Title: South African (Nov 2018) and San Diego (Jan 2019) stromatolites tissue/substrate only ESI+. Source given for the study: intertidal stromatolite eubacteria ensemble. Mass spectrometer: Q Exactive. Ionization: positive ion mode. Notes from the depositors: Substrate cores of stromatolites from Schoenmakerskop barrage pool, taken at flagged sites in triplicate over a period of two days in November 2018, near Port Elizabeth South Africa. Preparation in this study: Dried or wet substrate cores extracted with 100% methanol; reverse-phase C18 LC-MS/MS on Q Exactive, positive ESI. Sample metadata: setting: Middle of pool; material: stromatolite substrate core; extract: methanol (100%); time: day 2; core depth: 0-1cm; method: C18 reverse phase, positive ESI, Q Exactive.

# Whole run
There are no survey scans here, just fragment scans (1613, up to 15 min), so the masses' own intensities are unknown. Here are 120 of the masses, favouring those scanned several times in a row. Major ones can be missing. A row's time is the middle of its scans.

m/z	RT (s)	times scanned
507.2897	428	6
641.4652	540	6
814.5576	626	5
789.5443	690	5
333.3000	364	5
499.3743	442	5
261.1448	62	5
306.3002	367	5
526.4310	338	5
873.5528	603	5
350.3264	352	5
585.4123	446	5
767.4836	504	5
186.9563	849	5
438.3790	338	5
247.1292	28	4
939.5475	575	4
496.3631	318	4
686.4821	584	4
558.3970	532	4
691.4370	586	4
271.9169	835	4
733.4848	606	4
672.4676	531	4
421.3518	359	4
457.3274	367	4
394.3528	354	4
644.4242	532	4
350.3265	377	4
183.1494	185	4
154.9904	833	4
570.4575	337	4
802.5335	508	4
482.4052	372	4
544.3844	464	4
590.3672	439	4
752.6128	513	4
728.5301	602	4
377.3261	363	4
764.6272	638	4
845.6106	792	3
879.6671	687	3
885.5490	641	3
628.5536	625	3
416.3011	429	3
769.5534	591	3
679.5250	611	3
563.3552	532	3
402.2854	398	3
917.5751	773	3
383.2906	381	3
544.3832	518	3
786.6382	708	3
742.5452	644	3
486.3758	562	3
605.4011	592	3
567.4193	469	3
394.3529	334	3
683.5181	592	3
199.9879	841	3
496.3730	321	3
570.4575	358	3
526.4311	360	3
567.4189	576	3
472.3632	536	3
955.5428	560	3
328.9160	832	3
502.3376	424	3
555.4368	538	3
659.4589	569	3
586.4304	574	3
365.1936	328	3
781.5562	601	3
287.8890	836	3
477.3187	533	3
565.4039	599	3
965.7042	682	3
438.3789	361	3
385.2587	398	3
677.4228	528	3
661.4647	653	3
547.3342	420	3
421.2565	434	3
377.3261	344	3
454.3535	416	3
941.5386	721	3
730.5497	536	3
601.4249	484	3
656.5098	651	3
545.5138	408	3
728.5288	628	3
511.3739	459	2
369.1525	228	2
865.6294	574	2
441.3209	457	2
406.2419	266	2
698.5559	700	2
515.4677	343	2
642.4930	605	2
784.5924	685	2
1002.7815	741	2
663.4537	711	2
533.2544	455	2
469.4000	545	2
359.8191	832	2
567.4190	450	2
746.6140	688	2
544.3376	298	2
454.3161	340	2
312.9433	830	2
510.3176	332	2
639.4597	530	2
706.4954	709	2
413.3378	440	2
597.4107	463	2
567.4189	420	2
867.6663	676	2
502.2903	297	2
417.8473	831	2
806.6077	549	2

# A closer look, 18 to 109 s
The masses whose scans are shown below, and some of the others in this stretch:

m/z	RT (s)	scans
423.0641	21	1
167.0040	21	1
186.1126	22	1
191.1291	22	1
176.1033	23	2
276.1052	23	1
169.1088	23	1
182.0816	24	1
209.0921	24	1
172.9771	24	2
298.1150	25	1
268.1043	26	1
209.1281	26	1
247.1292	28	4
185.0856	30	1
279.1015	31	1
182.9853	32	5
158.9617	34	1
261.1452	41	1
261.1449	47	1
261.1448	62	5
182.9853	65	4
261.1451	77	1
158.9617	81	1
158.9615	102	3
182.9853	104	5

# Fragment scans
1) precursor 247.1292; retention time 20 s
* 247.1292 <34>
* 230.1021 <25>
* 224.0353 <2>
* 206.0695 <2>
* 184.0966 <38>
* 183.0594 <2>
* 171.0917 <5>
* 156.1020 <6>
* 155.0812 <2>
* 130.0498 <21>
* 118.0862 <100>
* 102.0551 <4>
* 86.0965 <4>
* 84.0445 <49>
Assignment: [M+H]+ of C10H18N2O5, probably gamma-glutamylvaline, CC(C)C(NC(=O)CCC(N)C(=O)O)C(=O)O. Likely class: Carboxylic acids and derivatives.
Chance of each structure for C10H18N2O5 [M+H]+:
  gamma-glutamylvaline, CC(C)C(NC(=O)CCC(N)C(=O)O)C(=O)O, p=0.72
  2-amino-5-[[(1S)-1-carboxybutyl]amino]-5-oxopentanoic acid, CCCC(NC(=O)CCC(N)C(=O)O)C(=O)O, p=0.08
  none of these, p=0.20
Fragment ions:
  m/z 84.0445 C4H6NO+
  m/z 118.0862 C5H12NO2+
  m/z 130.0498 C5H8NO3+
  m/z 156.1020 C8H14NO2+ (C2H5NO3 lost)
  m/z 184.0966 C9H14NO3+ (CH5NO2 lost)
  m/z 230.1021 C10H16NO5+ (NH3 lost)
  m/z 247.1292 precursor

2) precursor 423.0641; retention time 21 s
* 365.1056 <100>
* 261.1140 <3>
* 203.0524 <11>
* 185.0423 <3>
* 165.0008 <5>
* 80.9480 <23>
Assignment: Likely metal adduct ion.

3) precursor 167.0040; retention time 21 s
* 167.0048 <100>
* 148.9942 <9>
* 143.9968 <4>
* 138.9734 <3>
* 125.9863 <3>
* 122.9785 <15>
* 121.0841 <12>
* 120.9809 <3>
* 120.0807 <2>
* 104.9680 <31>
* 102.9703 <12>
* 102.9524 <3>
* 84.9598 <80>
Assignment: Likely inorganic or metal-containing ion.

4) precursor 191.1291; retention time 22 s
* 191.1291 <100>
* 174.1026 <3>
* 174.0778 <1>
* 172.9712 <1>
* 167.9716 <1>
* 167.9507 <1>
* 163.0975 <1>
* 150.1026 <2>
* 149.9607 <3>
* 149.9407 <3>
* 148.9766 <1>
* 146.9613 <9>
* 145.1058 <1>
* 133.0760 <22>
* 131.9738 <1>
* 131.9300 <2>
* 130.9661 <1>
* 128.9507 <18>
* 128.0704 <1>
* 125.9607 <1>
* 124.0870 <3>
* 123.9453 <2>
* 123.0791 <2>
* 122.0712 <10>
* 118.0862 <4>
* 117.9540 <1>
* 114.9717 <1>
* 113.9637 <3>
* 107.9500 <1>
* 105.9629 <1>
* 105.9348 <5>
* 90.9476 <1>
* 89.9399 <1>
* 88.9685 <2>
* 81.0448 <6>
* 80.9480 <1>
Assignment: Tentative composition C10H15N4+.

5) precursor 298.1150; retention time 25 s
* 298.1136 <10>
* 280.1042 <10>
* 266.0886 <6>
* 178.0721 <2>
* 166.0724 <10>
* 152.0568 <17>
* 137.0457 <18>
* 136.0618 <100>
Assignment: Composition C11H16N5O5+; not identified further. Likely class: Purine nucleosides.
Fragment ions:
  m/z 136.0618 C5H6N5+
  m/z 137.0457 C5H5N4O+
  m/z 152.0568 C5H6N5O+
  m/z 166.0724 C6H8N5O+
  m/z 266.0886 C10H12N5O4+ (CH4O lost)
  m/z 280.1042 C11H14N5O4+ (H2O lost)
  m/z 298.1136 precursor

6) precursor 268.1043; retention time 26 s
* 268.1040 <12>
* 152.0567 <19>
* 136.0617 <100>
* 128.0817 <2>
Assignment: Likely Adenosine, Nc1ncnc2c1ncn2C1OC(CO)C(O)C1O or a close isomer (C10H13N5O4, [M+H]+).
Chance of each structure for C10H13N5O4 [M+H]+:
  Adenosine, Nc1ncnc2c1ncn2C1OC(CO)C(O)C1O, p=0.41
  none of these, p=0.59
Fragment ions:
  m/z 136.0617 C5H6N5+
  m/z 152.0567 C5H6N5O+
  m/z 268.1040 precursor

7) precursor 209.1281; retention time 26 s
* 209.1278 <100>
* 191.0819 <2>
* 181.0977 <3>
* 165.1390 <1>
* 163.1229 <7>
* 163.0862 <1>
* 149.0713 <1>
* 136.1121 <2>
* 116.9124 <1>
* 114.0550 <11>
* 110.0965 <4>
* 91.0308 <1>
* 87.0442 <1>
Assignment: Tentative composition C11H17N2O2+. A better scan would help confirm this.
Fragment ions:
  m/z 87.0442 C4H7O2+
  m/z 110.0965 C7H12N+ (C4H5NO2 lost)
  m/z 114.0550 C5H8NO2+ (C6H9N lost)
  m/z 136.1121 C9H14N+ (C2H3NO2 lost)
  m/z 149.0713 C8H9N2O+ (C3H8O lost)
  m/z 163.0862 C9H11N2O+ (C2H6O lost)
  m/z 163.1229 C10H15N2+ (CH2O2 lost)
  m/z 165.1390 C10H17N2+ (CO2 lost)
  m/z 181.0977 C9H13N2O2+ (C2H4 lost)
  m/z 209.1278 precursor

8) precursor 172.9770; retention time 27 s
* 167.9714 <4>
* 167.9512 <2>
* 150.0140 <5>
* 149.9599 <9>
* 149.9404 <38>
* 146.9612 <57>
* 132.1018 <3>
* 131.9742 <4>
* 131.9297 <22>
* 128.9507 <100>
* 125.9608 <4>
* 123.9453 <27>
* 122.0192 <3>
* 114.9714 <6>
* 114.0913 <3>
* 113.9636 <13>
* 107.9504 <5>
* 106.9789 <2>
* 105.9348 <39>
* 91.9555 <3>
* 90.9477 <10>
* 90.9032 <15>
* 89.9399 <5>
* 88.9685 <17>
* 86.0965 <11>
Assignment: Likely inorganic or metal-containing ion.

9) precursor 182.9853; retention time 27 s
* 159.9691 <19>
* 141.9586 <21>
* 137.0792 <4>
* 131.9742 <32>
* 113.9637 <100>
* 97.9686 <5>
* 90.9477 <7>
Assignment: Likely inorganic or metal-containing ion.

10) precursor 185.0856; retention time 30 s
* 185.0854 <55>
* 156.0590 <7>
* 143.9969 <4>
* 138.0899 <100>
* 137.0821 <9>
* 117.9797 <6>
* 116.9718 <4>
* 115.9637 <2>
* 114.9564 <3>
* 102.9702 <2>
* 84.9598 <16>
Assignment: C7H13N4S+; most likely C7H12N4S as [M+H]+. No structure assigned.
Chance of each structure for C7H12N4S [M+H]+:
  CSC1=NNC(C2(C)CC2)=NN1, p=0.06
  CSN1CCCn2ncc(N)c21, p=0.04
  none of these, p=0.90
Fragment ions:
  m/z 137.0821 C6H9N4+ (CH4S lost)
  m/z 138.0899 C6H10N4+•
  m/z 156.0590 C6H10N3S+ (CH3N lost)
  m/z 185.0854 precursor

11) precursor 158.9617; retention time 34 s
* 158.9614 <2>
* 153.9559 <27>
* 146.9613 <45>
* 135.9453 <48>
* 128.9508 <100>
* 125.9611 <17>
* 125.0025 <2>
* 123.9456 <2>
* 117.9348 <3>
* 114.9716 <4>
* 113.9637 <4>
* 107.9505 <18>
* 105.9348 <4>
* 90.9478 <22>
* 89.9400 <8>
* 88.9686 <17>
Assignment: Likely salt cluster ion.

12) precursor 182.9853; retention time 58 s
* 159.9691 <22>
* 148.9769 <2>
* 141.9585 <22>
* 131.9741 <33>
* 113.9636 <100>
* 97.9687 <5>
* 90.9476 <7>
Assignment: Likely inorganic or metal-containing ion.

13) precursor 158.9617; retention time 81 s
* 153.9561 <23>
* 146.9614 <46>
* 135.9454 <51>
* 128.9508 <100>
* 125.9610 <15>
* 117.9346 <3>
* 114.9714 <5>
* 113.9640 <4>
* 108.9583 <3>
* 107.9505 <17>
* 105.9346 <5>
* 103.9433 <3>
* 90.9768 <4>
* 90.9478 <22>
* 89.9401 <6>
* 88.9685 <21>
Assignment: Likely salt cluster ion.

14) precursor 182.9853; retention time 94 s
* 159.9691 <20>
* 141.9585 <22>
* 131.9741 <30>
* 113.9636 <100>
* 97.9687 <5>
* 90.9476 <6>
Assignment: Likely inorganic or metal-containing ion.

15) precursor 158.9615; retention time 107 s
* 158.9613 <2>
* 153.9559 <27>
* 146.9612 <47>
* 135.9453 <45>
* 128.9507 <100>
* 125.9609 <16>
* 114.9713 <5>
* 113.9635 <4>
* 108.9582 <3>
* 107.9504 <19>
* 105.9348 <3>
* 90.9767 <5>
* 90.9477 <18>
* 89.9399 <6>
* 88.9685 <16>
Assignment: Likely salt cluster ion.

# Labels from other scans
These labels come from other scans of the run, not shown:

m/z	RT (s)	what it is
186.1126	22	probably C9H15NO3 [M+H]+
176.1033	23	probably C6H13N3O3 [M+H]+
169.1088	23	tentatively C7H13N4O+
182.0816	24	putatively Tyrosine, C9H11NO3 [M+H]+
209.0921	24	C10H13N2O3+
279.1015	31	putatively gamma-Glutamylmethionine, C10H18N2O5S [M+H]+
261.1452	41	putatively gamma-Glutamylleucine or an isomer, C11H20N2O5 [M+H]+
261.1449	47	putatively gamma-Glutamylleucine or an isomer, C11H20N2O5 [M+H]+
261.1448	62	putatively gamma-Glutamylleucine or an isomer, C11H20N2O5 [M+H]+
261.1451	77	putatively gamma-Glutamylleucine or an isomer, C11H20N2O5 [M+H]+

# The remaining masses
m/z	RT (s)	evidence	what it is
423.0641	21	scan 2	probably a metal adduct ion
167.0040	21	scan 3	probably an inorganic or metal-containing ion
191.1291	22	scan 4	tentatively C10H15N4+
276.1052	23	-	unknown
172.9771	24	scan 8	probably an inorganic or metal-containing ion
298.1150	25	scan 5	C11H16N5O5+
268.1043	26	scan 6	likely Adenosine or an isomer, C10H13N5O4 [M+H]+
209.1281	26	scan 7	tentatively C11H17N2O2+
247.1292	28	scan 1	likely gamma-glutamylvaline, C10H18N2O5 [M+H]+
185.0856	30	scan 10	probably C7H12N4S [M+H]+
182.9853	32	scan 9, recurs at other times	probably an inorganic or metal-containing ion (perhaps background, or a peak's tail)
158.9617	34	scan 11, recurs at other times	probably a salt cluster ion (perhaps background, or a peak's tail)
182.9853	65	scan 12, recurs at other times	probably an inorganic or metal-containing ion (perhaps background, or a peak's tail)
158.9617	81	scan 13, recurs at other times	probably a salt cluster ion (perhaps background, or a peak's tail)
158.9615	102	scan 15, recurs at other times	probably a salt cluster ion (perhaps background, or a peak's tail)
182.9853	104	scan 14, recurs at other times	probably an inorganic or metal-containing ion (perhaps background, or a peak's tail)